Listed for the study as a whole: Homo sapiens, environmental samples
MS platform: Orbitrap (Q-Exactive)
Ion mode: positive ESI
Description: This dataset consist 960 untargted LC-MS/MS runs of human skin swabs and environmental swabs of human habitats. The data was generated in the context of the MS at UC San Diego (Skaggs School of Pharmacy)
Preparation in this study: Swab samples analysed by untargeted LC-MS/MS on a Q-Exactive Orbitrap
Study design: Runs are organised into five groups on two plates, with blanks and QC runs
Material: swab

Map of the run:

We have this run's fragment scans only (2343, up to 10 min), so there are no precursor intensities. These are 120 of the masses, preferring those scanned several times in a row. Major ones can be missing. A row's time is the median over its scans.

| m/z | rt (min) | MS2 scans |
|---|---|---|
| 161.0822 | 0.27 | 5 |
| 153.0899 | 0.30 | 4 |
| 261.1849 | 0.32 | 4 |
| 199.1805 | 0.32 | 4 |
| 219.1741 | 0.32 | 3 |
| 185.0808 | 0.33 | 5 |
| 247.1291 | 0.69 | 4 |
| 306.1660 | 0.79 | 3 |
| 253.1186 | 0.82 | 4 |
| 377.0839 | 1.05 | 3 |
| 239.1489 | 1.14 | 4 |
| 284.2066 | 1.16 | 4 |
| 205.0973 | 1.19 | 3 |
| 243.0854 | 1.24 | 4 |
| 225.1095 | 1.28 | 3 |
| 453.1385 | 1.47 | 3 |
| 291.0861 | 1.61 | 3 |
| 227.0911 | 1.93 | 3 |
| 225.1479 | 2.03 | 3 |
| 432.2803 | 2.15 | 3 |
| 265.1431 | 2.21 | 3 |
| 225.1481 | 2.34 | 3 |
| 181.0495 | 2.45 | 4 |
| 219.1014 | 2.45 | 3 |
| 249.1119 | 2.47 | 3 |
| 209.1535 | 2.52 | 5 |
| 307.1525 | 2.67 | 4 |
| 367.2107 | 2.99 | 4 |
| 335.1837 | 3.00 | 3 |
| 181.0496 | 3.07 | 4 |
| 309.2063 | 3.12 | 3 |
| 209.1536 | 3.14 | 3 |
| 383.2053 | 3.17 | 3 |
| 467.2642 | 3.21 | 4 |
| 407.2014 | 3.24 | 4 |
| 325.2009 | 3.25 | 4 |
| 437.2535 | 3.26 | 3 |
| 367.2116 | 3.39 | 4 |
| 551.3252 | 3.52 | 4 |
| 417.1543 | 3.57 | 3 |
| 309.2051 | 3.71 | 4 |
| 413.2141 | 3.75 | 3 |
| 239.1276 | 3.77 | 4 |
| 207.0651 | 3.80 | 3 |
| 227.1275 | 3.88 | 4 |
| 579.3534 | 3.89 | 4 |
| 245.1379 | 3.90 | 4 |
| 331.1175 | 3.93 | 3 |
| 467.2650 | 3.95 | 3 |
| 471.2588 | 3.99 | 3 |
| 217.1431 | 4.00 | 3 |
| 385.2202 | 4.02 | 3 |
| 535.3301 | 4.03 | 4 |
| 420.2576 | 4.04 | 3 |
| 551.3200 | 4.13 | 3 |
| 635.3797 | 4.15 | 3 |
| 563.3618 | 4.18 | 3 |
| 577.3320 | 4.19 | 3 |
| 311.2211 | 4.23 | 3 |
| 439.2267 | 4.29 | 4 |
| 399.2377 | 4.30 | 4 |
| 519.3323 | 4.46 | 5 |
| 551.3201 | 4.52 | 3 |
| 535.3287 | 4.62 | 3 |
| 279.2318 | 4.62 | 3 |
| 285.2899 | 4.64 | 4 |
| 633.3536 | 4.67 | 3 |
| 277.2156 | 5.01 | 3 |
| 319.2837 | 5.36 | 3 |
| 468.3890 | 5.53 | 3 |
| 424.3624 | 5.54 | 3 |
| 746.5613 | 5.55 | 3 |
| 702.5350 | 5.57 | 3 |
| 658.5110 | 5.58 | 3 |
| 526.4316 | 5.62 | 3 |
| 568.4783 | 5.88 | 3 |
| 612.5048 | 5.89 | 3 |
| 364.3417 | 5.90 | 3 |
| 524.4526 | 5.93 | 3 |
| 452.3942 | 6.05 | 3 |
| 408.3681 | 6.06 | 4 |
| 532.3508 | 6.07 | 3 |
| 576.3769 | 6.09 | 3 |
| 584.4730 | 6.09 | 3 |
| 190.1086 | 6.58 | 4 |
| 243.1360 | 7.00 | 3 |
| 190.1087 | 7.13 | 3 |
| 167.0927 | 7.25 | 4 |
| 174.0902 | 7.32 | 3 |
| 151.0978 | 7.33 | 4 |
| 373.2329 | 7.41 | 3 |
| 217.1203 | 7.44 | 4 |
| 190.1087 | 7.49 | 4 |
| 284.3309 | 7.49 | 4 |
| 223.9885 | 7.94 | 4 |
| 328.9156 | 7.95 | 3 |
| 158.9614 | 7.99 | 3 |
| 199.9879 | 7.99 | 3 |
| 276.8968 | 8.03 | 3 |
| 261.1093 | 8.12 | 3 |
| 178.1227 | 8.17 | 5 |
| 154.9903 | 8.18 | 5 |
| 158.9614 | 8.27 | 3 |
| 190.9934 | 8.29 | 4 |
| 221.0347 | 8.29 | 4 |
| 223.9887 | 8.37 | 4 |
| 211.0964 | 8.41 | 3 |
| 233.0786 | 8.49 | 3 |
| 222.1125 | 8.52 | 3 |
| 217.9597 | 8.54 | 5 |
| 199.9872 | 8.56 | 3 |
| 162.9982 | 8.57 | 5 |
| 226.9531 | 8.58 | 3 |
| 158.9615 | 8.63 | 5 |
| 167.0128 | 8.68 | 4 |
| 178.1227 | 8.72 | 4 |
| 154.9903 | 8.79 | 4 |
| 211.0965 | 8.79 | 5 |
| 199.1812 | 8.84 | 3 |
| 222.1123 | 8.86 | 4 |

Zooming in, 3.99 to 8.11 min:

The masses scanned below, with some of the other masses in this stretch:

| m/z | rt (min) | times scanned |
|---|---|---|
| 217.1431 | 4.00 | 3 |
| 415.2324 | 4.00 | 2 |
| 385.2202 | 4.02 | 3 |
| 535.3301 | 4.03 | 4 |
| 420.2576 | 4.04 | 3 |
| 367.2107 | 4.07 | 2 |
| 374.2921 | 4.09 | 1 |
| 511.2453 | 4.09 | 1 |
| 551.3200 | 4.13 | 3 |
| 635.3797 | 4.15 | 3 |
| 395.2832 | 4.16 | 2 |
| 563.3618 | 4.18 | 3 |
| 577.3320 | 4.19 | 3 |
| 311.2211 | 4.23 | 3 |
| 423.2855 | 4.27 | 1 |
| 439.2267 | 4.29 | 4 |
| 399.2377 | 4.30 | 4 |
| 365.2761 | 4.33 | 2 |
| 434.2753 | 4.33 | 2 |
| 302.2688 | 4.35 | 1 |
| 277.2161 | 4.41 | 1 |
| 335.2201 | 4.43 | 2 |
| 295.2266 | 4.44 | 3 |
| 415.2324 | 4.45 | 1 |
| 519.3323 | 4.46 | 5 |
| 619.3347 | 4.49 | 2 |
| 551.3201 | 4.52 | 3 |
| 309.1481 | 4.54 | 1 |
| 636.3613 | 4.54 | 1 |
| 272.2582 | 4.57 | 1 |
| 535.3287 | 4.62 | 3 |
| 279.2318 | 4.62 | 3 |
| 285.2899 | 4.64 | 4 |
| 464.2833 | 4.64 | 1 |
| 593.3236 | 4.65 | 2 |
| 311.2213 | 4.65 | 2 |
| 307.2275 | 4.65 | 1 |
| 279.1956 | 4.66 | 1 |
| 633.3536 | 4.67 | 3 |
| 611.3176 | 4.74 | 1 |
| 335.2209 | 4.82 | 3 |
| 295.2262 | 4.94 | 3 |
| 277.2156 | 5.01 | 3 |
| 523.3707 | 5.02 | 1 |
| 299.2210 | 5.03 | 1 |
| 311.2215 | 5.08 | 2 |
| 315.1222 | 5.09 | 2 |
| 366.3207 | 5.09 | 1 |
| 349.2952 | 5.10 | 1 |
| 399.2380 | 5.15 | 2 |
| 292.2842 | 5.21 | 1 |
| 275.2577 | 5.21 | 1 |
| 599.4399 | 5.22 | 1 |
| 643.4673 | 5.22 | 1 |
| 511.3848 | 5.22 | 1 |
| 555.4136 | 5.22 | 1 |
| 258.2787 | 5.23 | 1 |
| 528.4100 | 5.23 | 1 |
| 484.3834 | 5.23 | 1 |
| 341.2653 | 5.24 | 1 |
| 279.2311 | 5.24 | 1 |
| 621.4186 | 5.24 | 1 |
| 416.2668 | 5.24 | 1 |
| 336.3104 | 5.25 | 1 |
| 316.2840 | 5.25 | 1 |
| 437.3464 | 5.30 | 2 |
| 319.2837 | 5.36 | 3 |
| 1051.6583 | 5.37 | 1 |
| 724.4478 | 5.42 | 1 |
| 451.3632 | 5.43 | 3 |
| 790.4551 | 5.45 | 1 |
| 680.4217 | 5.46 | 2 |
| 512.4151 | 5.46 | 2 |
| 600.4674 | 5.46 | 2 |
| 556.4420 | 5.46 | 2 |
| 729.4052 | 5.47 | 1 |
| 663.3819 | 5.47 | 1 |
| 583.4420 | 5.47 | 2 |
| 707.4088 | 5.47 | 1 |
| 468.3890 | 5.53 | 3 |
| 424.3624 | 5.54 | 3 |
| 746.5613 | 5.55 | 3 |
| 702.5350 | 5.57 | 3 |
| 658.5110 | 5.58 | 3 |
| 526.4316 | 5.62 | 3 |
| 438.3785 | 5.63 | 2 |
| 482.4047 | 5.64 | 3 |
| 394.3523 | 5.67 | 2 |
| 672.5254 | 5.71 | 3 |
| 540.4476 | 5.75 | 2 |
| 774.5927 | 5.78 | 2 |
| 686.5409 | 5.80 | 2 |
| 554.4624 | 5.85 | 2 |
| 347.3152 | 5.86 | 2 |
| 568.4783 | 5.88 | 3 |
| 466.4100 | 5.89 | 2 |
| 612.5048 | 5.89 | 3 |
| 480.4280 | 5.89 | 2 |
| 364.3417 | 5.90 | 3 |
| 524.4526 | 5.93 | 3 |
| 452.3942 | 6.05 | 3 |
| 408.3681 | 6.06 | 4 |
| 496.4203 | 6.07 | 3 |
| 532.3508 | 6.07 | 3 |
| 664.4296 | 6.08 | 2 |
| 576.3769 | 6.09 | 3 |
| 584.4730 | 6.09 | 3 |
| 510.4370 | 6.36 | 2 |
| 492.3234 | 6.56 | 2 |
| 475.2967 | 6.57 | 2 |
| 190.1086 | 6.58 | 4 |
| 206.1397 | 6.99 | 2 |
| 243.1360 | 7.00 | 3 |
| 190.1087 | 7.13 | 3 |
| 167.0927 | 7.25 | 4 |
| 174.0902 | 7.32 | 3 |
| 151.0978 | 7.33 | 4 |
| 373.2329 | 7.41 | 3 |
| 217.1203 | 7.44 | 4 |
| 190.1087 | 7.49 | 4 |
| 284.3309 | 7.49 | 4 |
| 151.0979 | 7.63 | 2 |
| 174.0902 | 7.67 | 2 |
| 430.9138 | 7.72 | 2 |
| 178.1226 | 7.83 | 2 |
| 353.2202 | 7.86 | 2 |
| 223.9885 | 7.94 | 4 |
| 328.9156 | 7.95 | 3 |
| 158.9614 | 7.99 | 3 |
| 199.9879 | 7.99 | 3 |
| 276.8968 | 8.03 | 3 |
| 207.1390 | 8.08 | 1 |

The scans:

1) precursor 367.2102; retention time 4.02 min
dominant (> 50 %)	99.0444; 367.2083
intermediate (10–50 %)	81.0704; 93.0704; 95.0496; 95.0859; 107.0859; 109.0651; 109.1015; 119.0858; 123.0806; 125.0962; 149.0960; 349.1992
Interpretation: Precursor loses H2O to 349.1992. Candidate ion formulas, none certain: C20H31O6+ 0.88. If C20H31O6+: fragments: 349.1992 C20H29O5+, 149.0960 C10H13O+, 125.0962 C8H13O+, 119.0858 C9H11+, 109.1015 C8H13+, 109.0651 C7H9O+, 107.0859 C8H11+, 99.0444 C5H7O2+, 95.0859 C7H11+, 95.0496 C6H7O+, 93.0704 C7H9+, 81.0704 C6H9+. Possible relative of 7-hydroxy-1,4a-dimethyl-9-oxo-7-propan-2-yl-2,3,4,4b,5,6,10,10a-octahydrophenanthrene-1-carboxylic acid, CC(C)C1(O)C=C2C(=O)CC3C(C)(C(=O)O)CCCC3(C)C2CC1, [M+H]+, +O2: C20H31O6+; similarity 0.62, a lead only.

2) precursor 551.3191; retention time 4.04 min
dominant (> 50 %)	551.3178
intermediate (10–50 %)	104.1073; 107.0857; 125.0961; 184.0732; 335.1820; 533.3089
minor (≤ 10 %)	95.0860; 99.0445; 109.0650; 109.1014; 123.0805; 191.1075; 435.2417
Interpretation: Precursor loses H2O to 533.3089. Low-mass fragments fit 109.1014 C8H13+, 109.0650 C7H9O+, 107.0857 C8H11+, 104.1073 C5H14NO+, 99.0445 C5H7O2+, 95.0860 C7H11+. Possible markers: 104.1073 (choline).

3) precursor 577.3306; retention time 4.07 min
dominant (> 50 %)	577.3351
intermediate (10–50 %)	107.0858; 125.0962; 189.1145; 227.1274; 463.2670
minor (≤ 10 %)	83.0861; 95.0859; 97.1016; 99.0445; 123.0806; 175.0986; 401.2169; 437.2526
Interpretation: Low-mass fragments fit 125.0962 C8H13O+, 107.0858 C8H11+, 99.0445 C5H7O2+, 97.1016 C7H13+, 95.0859 C7H11+, 83.0861 C6H11+. Candidate ion formulas, none certain: C31H49N2O6S+ 0.18.

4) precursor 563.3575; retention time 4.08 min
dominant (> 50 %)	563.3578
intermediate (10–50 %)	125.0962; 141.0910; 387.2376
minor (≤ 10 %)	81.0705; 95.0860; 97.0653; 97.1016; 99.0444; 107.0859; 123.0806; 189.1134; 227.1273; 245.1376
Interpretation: Best ion formula, uncertain: C30H52NaO8+. Another ion of the same compound would help confirm this.
Peak assignments:
- 81.0705: C6H9+
- 95.0860: C7H11+
- 97.0653: C6H9O+
- 97.1016: C7H13+
- 99.0444: C5H7O2+
- 107.0859: C8H11+
- 125.0962: C8H13O+
- 141.0910: C8H13O2+
- 227.1273: C12H19O4+
- 245.1376: C12H21O5+
- 563.3578: precursor

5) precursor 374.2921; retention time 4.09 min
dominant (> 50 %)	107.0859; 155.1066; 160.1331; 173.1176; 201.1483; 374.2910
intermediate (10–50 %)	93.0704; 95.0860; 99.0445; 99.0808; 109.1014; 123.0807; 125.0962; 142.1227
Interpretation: Best ion formula, uncertain: C20H40NO5+.
Peak assignments:
- 93.0704: C7H9+
- 95.0860: C7H11+
- 99.0445: C5H7O2+
- 99.0808: C6H11O+
- 107.0859: C8H11+
- 109.1014: C8H13+
- 125.0962: C8H13O+
- 142.1227: C8H16NO+
- 155.1066: C9H15O2+
- 160.1331: C8H18NO2+
- 173.1176: C9H17O3+
- 201.1483: C11H21O3+
- 374.2910: precursor

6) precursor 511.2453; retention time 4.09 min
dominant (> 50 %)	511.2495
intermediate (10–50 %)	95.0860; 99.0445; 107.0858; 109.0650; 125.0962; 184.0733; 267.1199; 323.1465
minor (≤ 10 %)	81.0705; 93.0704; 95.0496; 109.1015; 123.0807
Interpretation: Low-mass fragments fit 125.0962 C8H13O+, 109.1015 C8H13+, 109.0650 C7H9O+, 107.0858 C8H11+, 99.0445 C5H7O2+, 95.0860 C7H11+, 95.0496 C6H7O+, 93.0704 C7H9+, 81.0705 C6H9+.

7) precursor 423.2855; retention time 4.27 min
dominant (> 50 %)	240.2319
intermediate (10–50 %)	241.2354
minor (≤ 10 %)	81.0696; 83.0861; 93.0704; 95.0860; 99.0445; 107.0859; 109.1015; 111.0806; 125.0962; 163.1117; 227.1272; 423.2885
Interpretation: Candidate ion formulas, none certain: C23H39N2O5+ 0.53. If C23H39N2O5+: fragments: 240.2319 C15H30NO+, 163.1117 C11H15O+, 125.0962 C8H13O+, 107.0859 C8H11+, 99.0445 C5H7O2+, 95.0860 C7H11+, 81.0696 C6H9+.

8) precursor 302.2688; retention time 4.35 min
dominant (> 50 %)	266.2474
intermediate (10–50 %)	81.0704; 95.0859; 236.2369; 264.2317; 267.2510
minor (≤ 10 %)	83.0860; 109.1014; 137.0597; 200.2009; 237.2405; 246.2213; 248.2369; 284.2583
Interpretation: Ion C17H36NO3+, likely [M+H]+ of C17H35NO3; structure open.
Peak assignments:
- 81.0704: C6H9+
- 83.0860: C6H11+
- 95.0859: C7H11+
- 109.1014: C8H13+
- 200.2009: C12H26NO+
- 236.2369: C16H30N+
- 248.2369: C17H30N+ (3 H2O lost)
- 266.2474: C17H32NO+ (2 H2O lost)
- 284.2583: C17H34NO2+ (H2O lost)

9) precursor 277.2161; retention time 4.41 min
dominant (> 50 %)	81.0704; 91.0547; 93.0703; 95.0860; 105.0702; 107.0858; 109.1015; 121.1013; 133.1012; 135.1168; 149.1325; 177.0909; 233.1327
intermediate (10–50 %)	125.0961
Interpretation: [M+H]+ of C18H28O2. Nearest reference: FA 18:4; the fit is partial. Belongs to fatty acid.
Peak assignments:
- 81.0704: C6H9+
- 91.0547: C7H7+
- 93.0703: C7H9+
- 95.0860: C7H11+
- 105.0702: C8H9+
- 107.0858: C8H11+
- 109.1015: C8H13+
- 121.1013: C9H13+
- 133.1012: C10H13+
- 135.1168: C10H15+
- 149.1325: C11H17+

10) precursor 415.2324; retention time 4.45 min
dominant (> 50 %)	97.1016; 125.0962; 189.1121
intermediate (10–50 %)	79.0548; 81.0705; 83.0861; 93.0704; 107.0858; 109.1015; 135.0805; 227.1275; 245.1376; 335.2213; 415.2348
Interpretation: Composition C21H35O8+; not identified further.
Peak assignments:
- 79.0548: C6H7+
- 81.0705: C6H9+
- 83.0861: C6H11+
- 93.0704: C7H9+
- 97.1016: C7H13+
- 107.0858: C8H11+
- 109.1015: C8H13+
- 125.0962: C8H13O+
- 135.0805: C9H11O+
- 189.1121: C9H17O4+
- 227.1275: C12H19O4+
- 245.1376: C12H21O5+
- 335.2213: C20H31O4+ (CH4O4 lost)
- 415.2348: precursor

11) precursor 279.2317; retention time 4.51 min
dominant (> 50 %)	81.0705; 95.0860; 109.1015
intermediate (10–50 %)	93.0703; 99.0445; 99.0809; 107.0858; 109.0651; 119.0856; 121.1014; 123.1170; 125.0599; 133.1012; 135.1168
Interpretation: Level 3: C18H30O2 | [M+H]+ | FA 18:3 or isomer. Double-bond position and branching are not determined. Class: fatty acid.
Peak assignments:
- 81.0705: C6H9+
- 93.0703: C7H9+
- 95.0860: C7H11+
- 99.0809: C6H11O+
- 107.0858: C8H11+
- 109.0651: C7H9O+
- 109.1015: C8H13+
- 119.0856: C9H11+
- 121.1014: C9H13+
- 123.1170: C9H15+
- 133.1012: C10H13+
- 135.1168: C10H15+

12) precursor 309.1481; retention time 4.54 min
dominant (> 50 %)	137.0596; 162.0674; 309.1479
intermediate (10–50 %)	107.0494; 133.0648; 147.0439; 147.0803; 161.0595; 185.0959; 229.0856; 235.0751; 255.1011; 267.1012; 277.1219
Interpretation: Composition C20H21O3+; not identified further.
Peak assignments:
- 107.0494: C7H7O+
- 133.0648: C9H9O+
- 137.0596: C8H9O2+
- 147.0439: C9H7O2+
- 147.0803: C10H11O+
- 161.0595: C10H9O2+
- 162.0674: C10H10O2+•
- 185.0959: C13H13O+
- 229.0856: C14H13O3+ (C6H8 lost)
- 235.0751: C16H11O2+ (C4H10O lost)
- 255.1011: C16H15O3+ (C4H6 lost)
- 267.1012: C17H15O3+ (C3H6 lost)
- 277.1219: C19H17O2+ (CH4O lost)
- 309.1479: precursor

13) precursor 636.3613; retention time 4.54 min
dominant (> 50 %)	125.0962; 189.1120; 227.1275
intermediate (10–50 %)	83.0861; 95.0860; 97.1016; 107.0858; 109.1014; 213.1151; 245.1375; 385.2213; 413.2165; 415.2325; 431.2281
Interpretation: Composition C30H54NO13+; not identified further.
Peak assignments:
- 83.0861: C6H11+
- 95.0860: C7H11+
- 97.1016: C7H13+
- 107.0858: C8H11+
- 109.1014: C8H13+
- 125.0962: C8H13O+
- 189.1120: C9H17O4+
- 213.1151: C14H15NO+•
- 227.1275: C12H19O4+
- 245.1375: C12H21O5+
- 385.2213: C20H33O7+
- 413.2165: C21H33O8+
- 415.2325: C21H35O8+
- 431.2281: C21H35O9+

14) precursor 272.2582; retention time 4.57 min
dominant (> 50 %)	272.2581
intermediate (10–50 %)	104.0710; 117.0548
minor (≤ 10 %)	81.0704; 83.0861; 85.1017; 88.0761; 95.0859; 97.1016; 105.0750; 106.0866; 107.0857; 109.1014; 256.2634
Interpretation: Composition C16H34NO2+; not identified further.
Peak assignments:
- 81.0704: C6H9+
- 83.0861: C6H11+
- 85.1017: C6H13+
- 95.0859: C7H11+
- 97.1016: C7H13+
- 272.2581: precursor

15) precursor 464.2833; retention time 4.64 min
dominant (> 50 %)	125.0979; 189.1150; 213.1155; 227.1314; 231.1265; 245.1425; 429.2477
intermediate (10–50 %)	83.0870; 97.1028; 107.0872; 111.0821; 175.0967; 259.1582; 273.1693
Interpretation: Composition C22H42NO9+; not identified further.
Peak assignments:
- 175.0967: C8H15O4+
- 189.1150: C12H15NO+•
- 213.1155: C14H15NO+•
- 227.1314: C15H17NO+•
- 231.1265: C14H17NO2+•
- 245.1425: C15H19NO2+•
- 273.1693: C14H25O5+
- 429.2477: C22H37O8+ (H2O + NH3 lost)

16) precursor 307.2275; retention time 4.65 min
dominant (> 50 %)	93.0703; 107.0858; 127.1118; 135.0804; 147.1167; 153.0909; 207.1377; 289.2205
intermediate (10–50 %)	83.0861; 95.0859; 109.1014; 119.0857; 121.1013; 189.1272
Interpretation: Composition C19H31O3+; not identified further.
Peak assignments:
- 83.0861: C6H11+
- 93.0703: C7H9+
- 95.0859: C7H11+
- 107.0858: C8H11+
- 109.1014: C8H13+
- 119.0857: C9H11+
- 121.1013: C9H13+
- 127.1118: C8H15O+
- 135.0804: C9H11O+
- 147.1167: C11H15+
- 153.0909: C9H13O2+
- 189.1272: C13H17O+
- 207.1377: C13H19O2+

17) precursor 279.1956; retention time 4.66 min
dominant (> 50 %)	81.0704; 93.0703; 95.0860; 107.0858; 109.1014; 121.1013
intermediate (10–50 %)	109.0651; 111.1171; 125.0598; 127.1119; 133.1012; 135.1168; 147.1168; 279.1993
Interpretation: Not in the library, but it fragments like b-Caryophyllene oxide (C=C1CCC2OC2(C)CCC2C1CC2(C)C) offset by +58.0055 = +C2H2O2. Likely C17H26O3, observed as [M+H]+. The link is tentative.
Peak assignments:
- 81.0704: C6H9+
- 93.0703: C7H9+
- 95.0860: C7H11+
- 107.0858: C8H11+
- 109.0651: C7H9O+
- 109.1014: C8H13+
- 111.1171: C8H15+
- 121.1013: C9H13+
- 125.0598: C7H9O2+
- 133.1012: C10H13+
- 135.1168: C10H15+
- 147.1168: C11H15+

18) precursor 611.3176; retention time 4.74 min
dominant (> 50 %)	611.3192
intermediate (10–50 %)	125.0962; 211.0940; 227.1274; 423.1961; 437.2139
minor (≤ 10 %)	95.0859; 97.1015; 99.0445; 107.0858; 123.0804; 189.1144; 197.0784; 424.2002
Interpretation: Low-mass fragments fit 107.0858 C8H11+, 99.0445 C5H7O2+, 97.1015 C7H13+, 95.0859 C7H11+.

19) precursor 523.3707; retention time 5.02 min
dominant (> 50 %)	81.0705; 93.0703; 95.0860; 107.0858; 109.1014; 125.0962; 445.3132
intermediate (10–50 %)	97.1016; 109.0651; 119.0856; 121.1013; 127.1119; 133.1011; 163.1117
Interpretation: Low-mass fragments fit 133.1011 C10H13+, 127.1119 C8H15O+, 125.0962 C8H13O+, 121.1013 C9H13+, 119.0856 C9H11+, 109.1014 C8H13+, 109.0651 C7H9O+, 107.0858 C8H11+, 97.1016 C7H13+, 95.0860 C7H11+, 93.0703 C7H9+, 81.0705 C6H9+.

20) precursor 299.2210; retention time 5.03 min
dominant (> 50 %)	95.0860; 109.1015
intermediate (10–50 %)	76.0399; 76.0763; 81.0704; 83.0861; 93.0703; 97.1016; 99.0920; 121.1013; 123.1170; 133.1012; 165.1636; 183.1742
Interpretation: Composition C17H31O4+; not identified further. A better scan would help confirm this.
Peak assignments:
- 81.0704: C6H9+
- 83.0861: C6H11+
- 93.0703: C7H9+
- 95.0860: C7H11+
- 97.1016: C7H13+
- 109.1015: C8H13+
- 121.1013: C9H13+
- 123.1170: C9H15+
- 133.1012: C10H13+
- 165.1636: C12H21+
- 183.1742: C12H23O+

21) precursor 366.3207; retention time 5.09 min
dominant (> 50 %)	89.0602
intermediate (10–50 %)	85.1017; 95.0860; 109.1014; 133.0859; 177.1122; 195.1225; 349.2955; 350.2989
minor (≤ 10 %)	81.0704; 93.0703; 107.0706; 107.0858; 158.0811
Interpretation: [M+NH4]+ of C19H40O5; a weak lead is 2-[2-[2-(2-undecoxyethoxy)ethoxy]ethoxy]ethanol, CCCCCCCCCCCOCCOCCOCCOCCO or something close to it. Class: Organooxygen compounds.
Peak assignments:
- 81.0704: C6H9+
- 85.1017: C6H13+
- 93.0703: C7H9+
- 95.0860: C7H11+
- 107.0706: C4H11O3+
- 107.0858: C8H11+
- 109.1014: C8H13+
- 195.1225: C8H19O5+
- 349.2955: C19H41O5+ (NH3 lost)
Possible structures for C19H40O5 [M+NH4]+ (probability):
- 2-[2-[2-(2-undecoxyethoxy)ethoxy]ethoxy]ethanol, CCCCCCCCCCCOCCOCCOCCOCCO (26%)
- none of these (74%)

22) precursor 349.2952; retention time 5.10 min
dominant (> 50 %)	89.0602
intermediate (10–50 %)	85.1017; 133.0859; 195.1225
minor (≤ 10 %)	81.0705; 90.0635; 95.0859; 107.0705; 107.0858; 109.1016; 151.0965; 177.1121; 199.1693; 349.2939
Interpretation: Appears at about the same time as scan 21, and the two masses fit one molecule, C19H40O5, as [M+NH4]+ there and [M+H]+ here. [M+H]+ of C19H40O5; a weak lead is 2-[2-[2-(2-undecoxyethoxy)ethoxy]ethoxy]ethanol, CCCCCCCCCCCOCCOCCOCCOCCO or something close to it. Class: Organooxygen compounds.
Peak assignments:
- 81.0705: C6H9+
- 85.1017: C6H13+
- 95.0859: C7H11+
- 107.0705: C4H11O3+
- 107.0858: C8H11+
- 109.1016: C8H13+
- 151.0965: C6H15O4+
- 195.1225: C8H19O5+
- 349.2939: precursor

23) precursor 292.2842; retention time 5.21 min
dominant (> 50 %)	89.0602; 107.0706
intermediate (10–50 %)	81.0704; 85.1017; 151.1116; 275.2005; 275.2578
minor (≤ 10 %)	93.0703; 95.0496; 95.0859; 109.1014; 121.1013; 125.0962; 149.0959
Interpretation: Best ion formula, uncertain: C16H38NO3+. Another ion of the same compound would help confirm this.
Peak assignments:
- 81.0704: C6H9+
- 85.1017: C6H13+
- 93.0703: C7H9+
- 95.0859: C7H11+
- 107.0706: C4H11O3+
- 109.1014: C8H13+
- 121.1013: C9H13+
- 125.0962: C8H13O+
- 275.2578: C16H35O3+ (NH3 lost)

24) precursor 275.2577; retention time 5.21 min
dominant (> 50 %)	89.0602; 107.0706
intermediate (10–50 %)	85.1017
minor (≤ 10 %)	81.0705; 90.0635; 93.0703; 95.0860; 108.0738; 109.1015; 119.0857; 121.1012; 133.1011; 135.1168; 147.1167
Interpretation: [M+H]+ of C16H34O3; probably 2-(2-dodecoxyethoxy)ethanol, CCCCCCCCCCCCOCCOCCO or a near isomer. Class: Organooxygen compounds.
Peak assignments:
- 81.0705: C6H9+
- 85.1017: C6H13+
- 93.0703: C7H9+
- 95.0860: C7H11+
- 107.0706: C4H11O3+
- 121.1012: C9H13+
- 135.1168: C10H15+

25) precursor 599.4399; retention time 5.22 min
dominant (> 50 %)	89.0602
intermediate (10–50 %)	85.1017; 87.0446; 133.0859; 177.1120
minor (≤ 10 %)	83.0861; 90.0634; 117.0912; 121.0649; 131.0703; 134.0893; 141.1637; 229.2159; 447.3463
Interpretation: Best ion formula, uncertain: C30H63O11+. A better scan would help confirm this.
Peak assignments:
- 85.1017: C6H13+
- 87.0446: C4H7O2+
- 89.0602: C4H9O2+
- 117.0912: C6H13O2+
- 133.0859: C6H13O3+
- 177.1120: C8H17O4+

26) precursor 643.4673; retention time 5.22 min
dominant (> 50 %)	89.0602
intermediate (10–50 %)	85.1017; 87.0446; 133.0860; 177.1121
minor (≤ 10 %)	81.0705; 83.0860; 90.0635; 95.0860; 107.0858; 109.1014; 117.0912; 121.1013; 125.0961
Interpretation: Low-mass fragments fit 117.0912 C6H13O2+, 107.0858 C8H11+, 95.0860 C7H11+, 89.0602 C4H9O2+, 87.0446 C4H7O2+, 85.1017 C6H13+. Possible markers: 89.0602 (polyethylene glycol unit).

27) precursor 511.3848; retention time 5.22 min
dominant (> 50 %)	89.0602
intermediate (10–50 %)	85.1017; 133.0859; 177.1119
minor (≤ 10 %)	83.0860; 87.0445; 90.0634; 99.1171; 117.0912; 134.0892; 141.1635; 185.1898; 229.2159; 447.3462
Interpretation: Best ion formula, uncertain: C26H55O9+.
Peak assignments:
- 85.1017: C6H13+
- 87.0445: C4H7O2+
- 89.0602: C4H9O2+
- 117.0912: C6H13O2+
- 133.0859: C6H13O3+
- 177.1119: C8H17O4+
Possible structures for C26H54O9 [M+H]+ (probability):
- CCCCCCCCCCOCCOCCOCCOCCOCCOCCOCCOCCO (32%)
- CC(C)CCCCCCCOCCOCCOCCOCCOCCOCCOCCOCCO (3%)
- none of these (65%)

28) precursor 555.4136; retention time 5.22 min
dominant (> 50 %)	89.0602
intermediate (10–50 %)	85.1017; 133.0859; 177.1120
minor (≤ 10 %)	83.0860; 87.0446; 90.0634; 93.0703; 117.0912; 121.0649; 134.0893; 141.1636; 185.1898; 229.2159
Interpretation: Low-mass fragments fit 117.0912 C6H13O2+, 89.0602 C4H9O2+, 87.0446 C4H7O2+, 85.1017 C6H13+. Possible markers: 89.0602 (polyethylene glycol unit).

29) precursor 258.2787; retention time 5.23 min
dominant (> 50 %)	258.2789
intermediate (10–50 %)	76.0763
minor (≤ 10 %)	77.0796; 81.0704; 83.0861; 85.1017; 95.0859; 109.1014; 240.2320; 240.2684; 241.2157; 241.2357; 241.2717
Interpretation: Ion C16H36NO+, likely [M+H]+ of C16H35NO; structure open.
Peak assignments:
- 76.0763: C3H10NO+
- 85.1017: C6H13+
- 95.0859: C7H11+
- 240.2684: C16H34N+ (H2O lost)
- 258.2789: precursor
Possible structures for C16H35NO [M+H]+ (probability):
- CCCCCCCCCCCC(C)NCCCO (in silico) (12%)
- CCCCCCCCCCCC(C)NCC(C)O (in silico) (6%)
- none of these (82%)

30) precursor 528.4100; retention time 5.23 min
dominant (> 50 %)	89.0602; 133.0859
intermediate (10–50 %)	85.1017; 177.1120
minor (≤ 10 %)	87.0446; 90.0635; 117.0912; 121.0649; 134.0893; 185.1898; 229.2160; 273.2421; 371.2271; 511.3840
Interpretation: [M+NH4]+ of C26H54O9; a weak lead is CCCCCCCCCCOCCOCCOCCOCCOCCOCCOCCOCCO or something close to it. Class: Organooxygen compounds.
Peak assignments:
- 85.1017: C6H13+
- 87.0446: C4H7O2+
- 89.0602: C4H9O2+
- 117.0912: C6H13O2+
- 121.0649: C8H9O+
- 133.0859: C6H13O3+
- 177.1120: C8H17O4+
- 229.2160: C14H29O2+
- 273.2421: C16H33O3+
- 371.2271: C16H35O9+
- 511.3840: C26H55O9+ (NH3 lost)
Possible structures for C26H54O9 [M+NH4]+ (probability):
- CCCCCCCCCCOCCOCCOCCOCCOCCOCCOCCOCCO (47%)
- CC(C)CCCCCCCOCCOCCOCCOCCOCCOCCOCCOCCO (8%)
- CCCCCC(CCC)COCCOCCOCCOCCOCCOCCOCCOCCO (4%)
- none of these (41%)

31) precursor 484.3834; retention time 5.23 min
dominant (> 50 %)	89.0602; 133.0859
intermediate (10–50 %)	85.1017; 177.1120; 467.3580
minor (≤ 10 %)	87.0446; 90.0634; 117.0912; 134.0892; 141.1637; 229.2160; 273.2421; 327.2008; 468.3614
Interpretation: [M+NH4]+ of C24H50O8; a weak lead is CCCCCCCCCCOCCOCCOCCOCCOCCOCCOCCO or something close to it. Class: Organooxygen compounds.
Peak assignments:
- 85.1017: C6H13+
- 89.0602: C4H9O2+
- 117.0912: C6H13O2+
- 133.0859: C6H13O3+
- 177.1120: C8H17O4+
- 229.2160: C14H29O2+
- 327.2008: C14H31O8+
- 467.3580: C24H51O8+ (NH3 lost)

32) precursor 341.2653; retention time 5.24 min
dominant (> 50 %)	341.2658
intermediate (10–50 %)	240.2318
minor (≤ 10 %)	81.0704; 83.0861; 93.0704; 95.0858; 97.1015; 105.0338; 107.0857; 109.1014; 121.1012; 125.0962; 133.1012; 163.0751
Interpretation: Best ion formula, uncertain: C18H38NaO4+. Another ion of the same compound would help confirm this.

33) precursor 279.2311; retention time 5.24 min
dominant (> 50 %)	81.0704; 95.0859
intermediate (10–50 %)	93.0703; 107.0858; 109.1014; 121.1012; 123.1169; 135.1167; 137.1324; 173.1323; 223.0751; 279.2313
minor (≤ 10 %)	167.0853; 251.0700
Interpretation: Likely the lipid FA 18:3 (C18H30O2, [M+H]+).
Peak assignments:
- 81.0704: C6H9+
- 93.0703: C7H9+
- 95.0859: C7H11+
- 107.0858: C8H11+
- 109.1014: C8H13+
- 121.1012: C9H13+
- 123.1169: C9H15+
- 135.1167: C10H15+
- 137.1324: C10H17+
- 279.2313: precursor

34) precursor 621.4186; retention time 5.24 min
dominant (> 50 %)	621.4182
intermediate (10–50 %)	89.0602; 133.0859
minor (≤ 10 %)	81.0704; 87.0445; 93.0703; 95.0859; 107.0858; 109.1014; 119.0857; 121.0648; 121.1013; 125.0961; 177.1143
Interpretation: Ion C30H62NaO11+, likely [M+Na]+ of C30H62O11; structure open. Another ion of the same compound would help confirm this.
Peak assignments:
- 81.0704: C6H9+
- 87.0445: C4H7O2+
- 89.0602: C4H9O2+
- 93.0703: C7H9+
- 95.0859: C7H11+
- 107.0858: C8H11+
- 109.1014: C8H13+
- 119.0857: C9H11+
- 121.0648: C8H9O+
- 121.1013: C9H13+
- 125.0961: C8H13O+
- 133.0859: C6H13O3+
- 621.4182: precursor

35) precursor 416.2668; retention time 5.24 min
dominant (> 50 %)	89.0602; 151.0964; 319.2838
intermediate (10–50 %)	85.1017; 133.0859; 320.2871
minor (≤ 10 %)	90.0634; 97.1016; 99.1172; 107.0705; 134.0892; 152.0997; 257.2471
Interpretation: [M+NH4]+ of C18H38O7S; probably 2-[2-(2-dodecoxyethoxy)ethoxy]ethyl hydrogen sulfate, CCCCCCCCCCCCOCCOCCOCCOS(=O)(=O)O or a near isomer. Class: Organic sulfuric acids and derivatives.
Peak assignments:
- 85.1017: C6H13+
- 89.0602: C4H9O2+
- 107.0705: C4H11O3+
- 133.0859: C6H13O3+
- 151.0964: C6H15O4+
- 319.2838: C18H39O4+ (H3NO3S lost)

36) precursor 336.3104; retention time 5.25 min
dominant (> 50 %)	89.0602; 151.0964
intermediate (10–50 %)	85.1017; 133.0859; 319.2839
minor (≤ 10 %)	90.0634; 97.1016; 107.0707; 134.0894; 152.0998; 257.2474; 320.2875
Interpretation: [M+NH4]+ of C18H38O4; probably Triethylene Glycol Monododecyl Ether, CCCCCCCCCCCCOCCOCCOCCO or a near isomer. Class: Organooxygen compounds.
Peak assignments:
- 85.1017: C6H13+
- 107.0707: C4H11O3+
- 151.0964: C6H15O4+
- 319.2839: C18H39O4+ (NH3 lost)

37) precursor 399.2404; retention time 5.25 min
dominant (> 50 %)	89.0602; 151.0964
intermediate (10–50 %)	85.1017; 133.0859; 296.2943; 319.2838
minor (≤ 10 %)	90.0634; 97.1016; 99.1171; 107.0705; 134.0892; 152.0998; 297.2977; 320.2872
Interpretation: [M+H]+ of C18H38O7S; a weak lead is 2-[2-(2-dodecoxyethoxy)ethoxy]ethyl hydrogen sulfate, CCCCCCCCCCCCOCCOCCOCCOS(=O)(=O)O or something close to it. Class: Organic sulfuric acids and derivatives.
Peak assignments:
- 85.1017: C6H13+
- 89.0602: C4H9O2+
- 107.0705: C4H11O3+
- 133.0859: C6H13O3+
- 151.0964: C6H15O4+
- 319.2838: C18H39O4+ (SO3 lost)

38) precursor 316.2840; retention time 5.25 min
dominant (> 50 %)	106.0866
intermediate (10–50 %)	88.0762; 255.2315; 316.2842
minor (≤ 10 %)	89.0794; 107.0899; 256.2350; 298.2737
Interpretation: [M+H]+ of C18H37NO3; a weak lead is N,N-bis(2-hydroxyethyl)tetradecanamide, CCCCCCCCCCCCCC(=O)N(CCO)CCO or something close to it. Class: Fatty Acyls.
Peak assignments:
- 88.0762: C4H10NO+
- 106.0866: C4H12NO2+
- 255.2315: C16H31O2+ (C2H7NO lost)
- 316.2842: precursor

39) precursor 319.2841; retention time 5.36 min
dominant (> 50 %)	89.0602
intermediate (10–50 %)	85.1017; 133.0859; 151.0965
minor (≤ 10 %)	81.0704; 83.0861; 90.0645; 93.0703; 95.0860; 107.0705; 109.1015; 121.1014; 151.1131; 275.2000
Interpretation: C18H38O4, [M+H]+: Triethylene Glycol Monododecyl Ether or an isomer (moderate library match). CCCCCCCCCCCCOCCOCCOCCO Chain, branch and double-bond positions are not determined.
Peak assignments:
- 85.1017: C6H13+
- 107.0705: C4H11O3+
- 151.0965: C6H15O4+

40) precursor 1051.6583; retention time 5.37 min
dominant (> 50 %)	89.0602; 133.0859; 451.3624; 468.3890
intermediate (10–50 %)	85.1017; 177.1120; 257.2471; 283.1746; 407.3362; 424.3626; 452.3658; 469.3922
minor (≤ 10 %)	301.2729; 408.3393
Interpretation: Low-mass fragments fit 89.0602 C4H9O2+, 85.1017 C6H13+. Possible markers: 89.0602 (polyethylene glycol unit).

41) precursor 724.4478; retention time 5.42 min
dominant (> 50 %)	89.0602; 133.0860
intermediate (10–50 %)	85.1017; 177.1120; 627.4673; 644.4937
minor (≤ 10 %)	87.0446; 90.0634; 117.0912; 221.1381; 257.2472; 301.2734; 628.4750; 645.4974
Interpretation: [M+NH4]+ of C32H66O14S; a weak lead is CCCCCCCCCCCCOCCOCCOCCOCCOCCOCCOCCOCCOCCOCCOS(=O)(=O)O or something close to it. Class: Organic sulfuric acids and derivatives.
Peak assignments:
- 85.1017: C6H13+
- 87.0446: C4H7O2+
- 89.0602: C4H9O2+
- 117.0912: C6H13O2+
- 133.0860: C6H13O3+
- 177.1120: C8H17O4+
- 221.1381: C10H21O5+
- 257.2472: C16H33O2+
- 301.2734: C18H37O3+
- 627.4673: C32H67O11+ (H3NO3S lost)

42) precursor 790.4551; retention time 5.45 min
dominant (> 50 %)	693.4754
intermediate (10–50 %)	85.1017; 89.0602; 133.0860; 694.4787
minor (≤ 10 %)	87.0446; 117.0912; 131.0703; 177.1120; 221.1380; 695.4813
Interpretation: Best ion formula, uncertain: C34H73NNaO15S+. Another ion of the same compound would help confirm this.
Peak assignments:
- 85.1017: C6H13+
- 87.0446: C4H7O2+
- 89.0602: C4H9O2+
- 117.0912: C6H13O2+
- 133.0860: C6H13O3+
- 177.1120: C8H17O4+
- 693.4754: C34H70NaO12+ (H3NO3S lost)

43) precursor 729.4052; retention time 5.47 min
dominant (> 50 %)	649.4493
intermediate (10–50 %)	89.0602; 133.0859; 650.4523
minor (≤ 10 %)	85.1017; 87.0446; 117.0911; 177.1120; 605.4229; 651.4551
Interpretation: Comes out with scan 41, and the two masses fit one molecule, C32H66O14S, as [M+NH4]+ there and [M+Na]+ here. [M+Na]+ of C32H66O14S; a weak lead is CCCCCCCCCCCCOCCOCCOCCOCCOCCOCCOCCOCCOCCOCCOS(=O)(=O)O or something close to it.
Peak assignments:
- 85.1017: C6H13+
- 89.0602: C4H9O2+
- 133.0859: C6H13O3+
- 605.4229: C30H62NaO10+
- 649.4493: C32H66NaO11+ (SO3 lost)

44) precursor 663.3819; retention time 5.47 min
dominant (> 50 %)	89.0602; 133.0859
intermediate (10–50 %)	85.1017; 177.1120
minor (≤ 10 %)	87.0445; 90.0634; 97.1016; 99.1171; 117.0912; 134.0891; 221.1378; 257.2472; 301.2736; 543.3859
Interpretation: Low-mass fragments fit 117.0912 C6H13O2+, 89.0602 C4H9O2+, 87.0445 C4H7O2+, 85.1017 C6H13+. Possible markers: 89.0602 (polyethylene glycol unit).

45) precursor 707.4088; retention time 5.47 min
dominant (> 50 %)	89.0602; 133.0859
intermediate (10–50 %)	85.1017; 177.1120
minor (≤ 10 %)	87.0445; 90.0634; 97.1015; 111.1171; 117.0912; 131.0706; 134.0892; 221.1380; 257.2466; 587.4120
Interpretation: Low-mass fragments fit 117.0912 C6H13O2+, 89.0602 C4H9O2+, 87.0445 C4H7O2+, 85.1017 C6H13+. Possible markers: 89.0602 (polyethylene glycol unit).

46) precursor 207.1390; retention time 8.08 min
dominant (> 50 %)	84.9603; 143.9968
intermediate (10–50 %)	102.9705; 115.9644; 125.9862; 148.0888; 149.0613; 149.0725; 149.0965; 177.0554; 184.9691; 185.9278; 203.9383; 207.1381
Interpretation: Best ion formula, uncertain: C13H19O2+. The call may need more than this one scan. Much of the strong signal is not assigned to this ion.

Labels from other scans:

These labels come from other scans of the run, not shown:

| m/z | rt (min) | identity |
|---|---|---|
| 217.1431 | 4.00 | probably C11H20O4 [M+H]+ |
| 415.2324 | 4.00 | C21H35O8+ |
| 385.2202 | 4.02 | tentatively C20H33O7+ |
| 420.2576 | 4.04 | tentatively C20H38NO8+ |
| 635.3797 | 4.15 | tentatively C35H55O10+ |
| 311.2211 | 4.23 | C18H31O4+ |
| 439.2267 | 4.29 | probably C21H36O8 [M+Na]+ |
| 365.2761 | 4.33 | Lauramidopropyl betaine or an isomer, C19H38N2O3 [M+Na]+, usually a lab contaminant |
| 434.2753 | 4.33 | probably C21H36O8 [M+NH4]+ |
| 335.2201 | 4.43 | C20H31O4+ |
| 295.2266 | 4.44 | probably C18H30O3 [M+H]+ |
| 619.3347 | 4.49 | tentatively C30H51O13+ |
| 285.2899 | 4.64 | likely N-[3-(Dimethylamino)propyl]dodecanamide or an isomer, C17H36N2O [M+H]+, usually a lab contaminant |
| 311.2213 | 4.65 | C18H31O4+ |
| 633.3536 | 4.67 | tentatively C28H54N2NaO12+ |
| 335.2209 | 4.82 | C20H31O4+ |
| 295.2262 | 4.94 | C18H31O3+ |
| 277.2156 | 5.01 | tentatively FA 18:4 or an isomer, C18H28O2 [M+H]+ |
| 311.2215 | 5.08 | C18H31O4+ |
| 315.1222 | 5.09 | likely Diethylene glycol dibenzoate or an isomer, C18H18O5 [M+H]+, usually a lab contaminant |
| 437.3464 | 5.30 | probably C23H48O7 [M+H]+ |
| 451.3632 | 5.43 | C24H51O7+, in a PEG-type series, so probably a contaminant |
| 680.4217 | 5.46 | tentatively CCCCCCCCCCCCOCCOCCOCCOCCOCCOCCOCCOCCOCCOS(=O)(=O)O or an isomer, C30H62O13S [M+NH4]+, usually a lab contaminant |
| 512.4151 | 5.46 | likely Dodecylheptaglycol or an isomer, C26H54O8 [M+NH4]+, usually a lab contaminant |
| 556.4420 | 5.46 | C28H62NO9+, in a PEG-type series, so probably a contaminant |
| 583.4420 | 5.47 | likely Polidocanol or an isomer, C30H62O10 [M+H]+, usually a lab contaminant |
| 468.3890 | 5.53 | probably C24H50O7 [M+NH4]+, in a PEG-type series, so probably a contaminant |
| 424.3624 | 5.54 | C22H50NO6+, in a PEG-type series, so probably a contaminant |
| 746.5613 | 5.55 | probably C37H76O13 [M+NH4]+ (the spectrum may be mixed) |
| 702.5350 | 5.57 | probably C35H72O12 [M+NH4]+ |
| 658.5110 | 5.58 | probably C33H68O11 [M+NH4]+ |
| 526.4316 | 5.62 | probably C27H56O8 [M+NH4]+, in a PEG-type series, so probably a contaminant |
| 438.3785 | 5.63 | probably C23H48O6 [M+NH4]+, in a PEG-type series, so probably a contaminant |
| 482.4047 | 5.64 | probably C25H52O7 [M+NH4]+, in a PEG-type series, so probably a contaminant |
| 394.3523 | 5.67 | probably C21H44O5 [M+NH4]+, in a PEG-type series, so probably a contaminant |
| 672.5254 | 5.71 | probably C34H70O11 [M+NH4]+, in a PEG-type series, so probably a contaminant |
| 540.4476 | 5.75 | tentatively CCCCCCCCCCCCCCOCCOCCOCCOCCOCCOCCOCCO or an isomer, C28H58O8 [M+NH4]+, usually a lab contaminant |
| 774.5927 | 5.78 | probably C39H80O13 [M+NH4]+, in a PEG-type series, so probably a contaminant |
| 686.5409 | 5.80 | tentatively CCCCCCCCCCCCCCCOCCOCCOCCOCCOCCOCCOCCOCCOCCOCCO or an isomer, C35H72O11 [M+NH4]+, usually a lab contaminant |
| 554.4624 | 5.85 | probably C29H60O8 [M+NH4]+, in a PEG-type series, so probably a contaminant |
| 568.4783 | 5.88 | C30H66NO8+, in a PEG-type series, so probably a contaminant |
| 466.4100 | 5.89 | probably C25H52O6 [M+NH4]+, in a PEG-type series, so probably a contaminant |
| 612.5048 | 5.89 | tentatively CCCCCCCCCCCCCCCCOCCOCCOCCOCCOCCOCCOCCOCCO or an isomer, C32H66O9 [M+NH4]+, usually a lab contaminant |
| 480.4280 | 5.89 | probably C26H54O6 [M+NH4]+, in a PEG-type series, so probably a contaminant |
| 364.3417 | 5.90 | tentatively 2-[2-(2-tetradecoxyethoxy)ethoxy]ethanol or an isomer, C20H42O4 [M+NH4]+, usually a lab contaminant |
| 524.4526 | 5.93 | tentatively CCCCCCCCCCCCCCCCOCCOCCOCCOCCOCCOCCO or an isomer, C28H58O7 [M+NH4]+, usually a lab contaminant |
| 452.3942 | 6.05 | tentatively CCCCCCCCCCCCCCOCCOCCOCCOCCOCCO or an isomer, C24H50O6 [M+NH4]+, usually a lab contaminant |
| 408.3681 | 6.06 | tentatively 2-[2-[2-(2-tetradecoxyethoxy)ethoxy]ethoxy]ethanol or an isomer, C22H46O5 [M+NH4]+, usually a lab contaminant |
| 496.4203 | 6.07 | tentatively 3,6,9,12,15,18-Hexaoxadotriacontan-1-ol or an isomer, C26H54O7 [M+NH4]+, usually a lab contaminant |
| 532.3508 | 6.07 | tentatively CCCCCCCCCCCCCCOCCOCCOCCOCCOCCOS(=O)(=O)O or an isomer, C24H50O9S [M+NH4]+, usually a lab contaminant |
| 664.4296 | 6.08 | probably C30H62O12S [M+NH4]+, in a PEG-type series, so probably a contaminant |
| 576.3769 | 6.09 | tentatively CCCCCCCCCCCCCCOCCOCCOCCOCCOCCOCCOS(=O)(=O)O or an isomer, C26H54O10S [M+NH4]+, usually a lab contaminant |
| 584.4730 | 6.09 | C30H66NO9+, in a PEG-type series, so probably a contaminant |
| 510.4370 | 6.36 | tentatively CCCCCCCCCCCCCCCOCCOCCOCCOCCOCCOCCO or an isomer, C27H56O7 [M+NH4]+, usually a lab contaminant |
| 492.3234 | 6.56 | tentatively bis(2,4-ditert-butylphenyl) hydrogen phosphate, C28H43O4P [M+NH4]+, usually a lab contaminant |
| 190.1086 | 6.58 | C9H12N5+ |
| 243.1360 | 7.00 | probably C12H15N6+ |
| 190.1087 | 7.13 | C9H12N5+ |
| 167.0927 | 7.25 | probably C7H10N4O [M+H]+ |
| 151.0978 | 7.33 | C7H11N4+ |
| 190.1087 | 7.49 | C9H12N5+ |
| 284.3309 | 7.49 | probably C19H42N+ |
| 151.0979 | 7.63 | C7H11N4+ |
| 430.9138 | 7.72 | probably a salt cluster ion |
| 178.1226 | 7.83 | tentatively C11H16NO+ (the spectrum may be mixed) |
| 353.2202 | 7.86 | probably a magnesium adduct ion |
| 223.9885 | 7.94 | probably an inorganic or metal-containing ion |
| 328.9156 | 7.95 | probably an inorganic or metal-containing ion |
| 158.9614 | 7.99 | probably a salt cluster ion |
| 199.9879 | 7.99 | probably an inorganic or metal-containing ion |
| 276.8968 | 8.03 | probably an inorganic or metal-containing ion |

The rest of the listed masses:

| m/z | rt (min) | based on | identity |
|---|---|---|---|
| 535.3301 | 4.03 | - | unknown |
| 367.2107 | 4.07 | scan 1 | unknown |
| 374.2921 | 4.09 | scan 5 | tentatively C20H40NO5+ |
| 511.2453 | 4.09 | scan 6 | unknown |
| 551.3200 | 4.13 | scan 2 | unknown |
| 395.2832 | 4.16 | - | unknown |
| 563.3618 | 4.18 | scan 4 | tentatively C30H52NaO8+ |
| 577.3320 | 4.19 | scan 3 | unknown |
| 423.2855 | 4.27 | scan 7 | unknown |
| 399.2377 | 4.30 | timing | probably [M+H-H2O]+ of the molecule that gives 434.2753 (C21H36O8) |
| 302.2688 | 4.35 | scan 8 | probably C17H35NO3 [M+H]+ |
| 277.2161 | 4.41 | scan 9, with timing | tentatively FA 18:4 or an isomer, C18H28O2 [M+H]+, though it may just be [M+H-H2O]+ of the molecule that gives 295.2266 (C18H30O3) |
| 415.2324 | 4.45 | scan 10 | C21H35O8+ |
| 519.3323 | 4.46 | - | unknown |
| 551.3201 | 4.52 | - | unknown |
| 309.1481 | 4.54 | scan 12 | C20H21O3+ |
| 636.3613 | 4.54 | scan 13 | C30H54NO13+ |
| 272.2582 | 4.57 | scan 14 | C16H34NO2+ |
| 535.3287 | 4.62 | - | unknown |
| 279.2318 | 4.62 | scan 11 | tentatively FA 18:3 or an isomer, C18H30O2 [M+H]+ |
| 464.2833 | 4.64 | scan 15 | C22H42NO9+ |
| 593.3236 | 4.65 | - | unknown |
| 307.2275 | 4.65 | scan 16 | C19H31O3+ |
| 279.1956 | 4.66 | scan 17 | probably C17H26O3 [M+H]+ |
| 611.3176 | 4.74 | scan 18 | unknown |
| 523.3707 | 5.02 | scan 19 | unknown |
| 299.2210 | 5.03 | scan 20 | probably C17H31O4+ |
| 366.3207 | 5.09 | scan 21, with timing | probably [M+NH4]+ of the molecule that gives 349.2952 (C19H40O5), usually a lab contaminant |
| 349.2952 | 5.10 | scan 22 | tentatively 2-[2-[2-(2-undecoxyethoxy)ethoxy]ethoxy]ethanol or an isomer, C19H40O5 [M+H]+, usually a lab contaminant |
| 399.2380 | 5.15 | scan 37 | tentatively 2-[2-(2-dodecoxyethoxy)ethoxy]ethyl hydrogen sulfate or an isomer, C18H38O7S [M+H]+, usually a lab contaminant |
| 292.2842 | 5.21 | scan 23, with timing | probably [M+NH4]+ of the molecule that gives 275.2577 (likely 2-(2-dodecoxyethoxy)ethanol or an isomer), usually a lab contaminant |
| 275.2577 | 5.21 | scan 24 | likely 2-(2-dodecoxyethoxy)ethanol or an isomer, C16H34O3 [M+H]+, usually a lab contaminant |
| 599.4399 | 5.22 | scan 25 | tentatively C30H63O11+ |
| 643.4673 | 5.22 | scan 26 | unknown |
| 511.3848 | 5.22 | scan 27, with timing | probably [M+H]+ of the molecule that gives 528.4100 (tentatively CCCCCCCCCCOCCOCCOCCOCCOCCOCCOCCOCCO or an isomer), usually a lab contaminant |
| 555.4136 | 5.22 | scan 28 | unknown |
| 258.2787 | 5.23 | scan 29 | probably C16H35NO [M+H]+ |
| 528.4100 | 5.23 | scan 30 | tentatively CCCCCCCCCCOCCOCCOCCOCCOCCOCCOCCOCCO or an isomer, C26H54O9 [M+NH4]+, usually a lab contaminant |
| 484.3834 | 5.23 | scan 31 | tentatively CCCCCCCCCCOCCOCCOCCOCCOCCOCCOCCO or an isomer, C24H50O8 [M+NH4]+, usually a lab contaminant |
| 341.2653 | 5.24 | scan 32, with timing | probably [M+Na]+ of the molecule that gives 336.3104 (likely Triethylene Glycol Monododecyl Ether or an isomer), usually a lab contaminant |
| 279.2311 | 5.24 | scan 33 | likely FA 18:3, C18H30O2 [M+H]+ |
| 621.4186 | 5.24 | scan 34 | probably C30H62O11 [M+Na]+ |
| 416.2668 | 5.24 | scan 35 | likely 2-[2-(2-dodecoxyethoxy)ethoxy]ethyl hydrogen sulfate or an isomer, C18H38O7S [M+NH4]+, usually a lab contaminant |
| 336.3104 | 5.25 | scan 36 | likely Triethylene Glycol Monododecyl Ether or an isomer, C18H38O4 [M+NH4]+, usually a lab contaminant |
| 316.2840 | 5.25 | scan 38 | tentatively N,N-bis(2-hydroxyethyl)tetradecanamide or an isomer, C18H37NO3 [M+H]+, usually a lab contaminant |
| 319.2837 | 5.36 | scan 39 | tentatively Triethylene Glycol Monododecyl Ether or an isomer, C18H38O4 [M+H]+, usually a lab contaminant |
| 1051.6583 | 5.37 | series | probably a PEG-type polymer or detergent, one of a series 44.026 Da apart in neutral mass |
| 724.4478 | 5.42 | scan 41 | tentatively CCCCCCCCCCCCOCCOCCOCCOCCOCCOCCOCCOCCOCCOCCOS(=O)(=O)O or an isomer, C32H66O14S [M+NH4]+, usually a lab contaminant |
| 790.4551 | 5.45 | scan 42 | tentatively C34H73NNaO15S+ |
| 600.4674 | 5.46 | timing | probably [M+NH4]+ of the molecule that gives 583.4420 (likely Polidocanol or an isomer), usually a lab contaminant |
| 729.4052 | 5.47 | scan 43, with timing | probably [M+Na]+ of the molecule that gives 724.4478 (C32H66O14S), usually a lab contaminant |
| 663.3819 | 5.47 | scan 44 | unknown |
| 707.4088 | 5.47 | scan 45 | unknown |
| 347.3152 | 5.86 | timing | probably [M+H]+ of the molecule that gives 364.3417 (tentatively 2-[2-(2-tetradecoxyethoxy)ethoxy]ethanol or an isomer), usually a lab contaminant |
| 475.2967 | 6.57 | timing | probably [M+H]+ of the molecule that gives 492.3234 (C28H43O4P), usually a lab contaminant |
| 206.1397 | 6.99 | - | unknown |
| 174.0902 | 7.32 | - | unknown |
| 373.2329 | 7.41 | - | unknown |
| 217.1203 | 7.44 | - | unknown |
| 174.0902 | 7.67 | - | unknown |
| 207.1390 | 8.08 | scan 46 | tentatively C13H19O2+ (the spectrum may be mixed) |

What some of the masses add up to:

- At 4.33 min, 2 masses probably come from one molecule, C21H36O8: 434.2753 [M+NH4]+ and 399.2377 [M+H-H2O]+.
- At 5.10 min, 2 masses probably come from one molecule, tentatively 2-[2-[2-(2-undecoxyethoxy)ethoxy]ethoxy]ethanol or an isomer (C19H40O5), usually a lab contaminant: 349.2952 [M+H]+ and 366.3207 [M+NH4]+.
- At 5.21 min, 2 masses probably come from one molecule, likely 2-(2-dodecoxyethoxy)ethanol or an isomer (C16H34O3), usually a lab contaminant: 275.2577 [M+H]+ and 292.2842 [M+NH4]+.
- At 5.23 min, 2 masses probably come from one molecule, tentatively CCCCCCCCCCOCCOCCOCCOCCOCCOCCOCCOCCO or an isomer (C26H54O9), usually a lab contaminant: 528.4100 [M+NH4]+ and 511.3848 [M+H]+.
- At 5.25 min, 2 masses probably come from one molecule, likely Triethylene Glycol Monododecyl Ether or an isomer (C18H38O4), usually a lab contaminant: 336.3104 [M+NH4]+ and 341.2653 [M+Na]+.
- At 5.42 min, 2 masses probably come from one molecule, tentatively CCCCCCCCCCCCOCCOCCOCCOCCOCCOCCOCCOCCOCCOCCOS(=O)(=O)O or an isomer (C32H66O14S), usually a lab contaminant: 724.4478 [M+NH4]+ and 729.4052 [M+Na]+.
- At 5.47 min, 2 masses probably come from one molecule, likely Polidocanol or an isomer (C30H62O10), usually a lab contaminant: 583.4420 [M+H]+ and 600.4674 [M+NH4]+.
- At 5.90 min, 2 masses probably come from one molecule, tentatively 2-[2-(2-tetradecoxyethoxy)ethoxy]ethanol or an isomer (C20H42O4), usually a lab contaminant: 364.3417 [M+NH4]+ and 347.3152 [M+H]+.
- At 6.56 min, 2 masses probably come from one molecule, tentatively bis(2,4-ditert-butylphenyl) hydrogen phosphate (C28H43O4P), usually a lab contaminant: 492.3234 [M+NH4]+ and 475.2967 [M+H]+.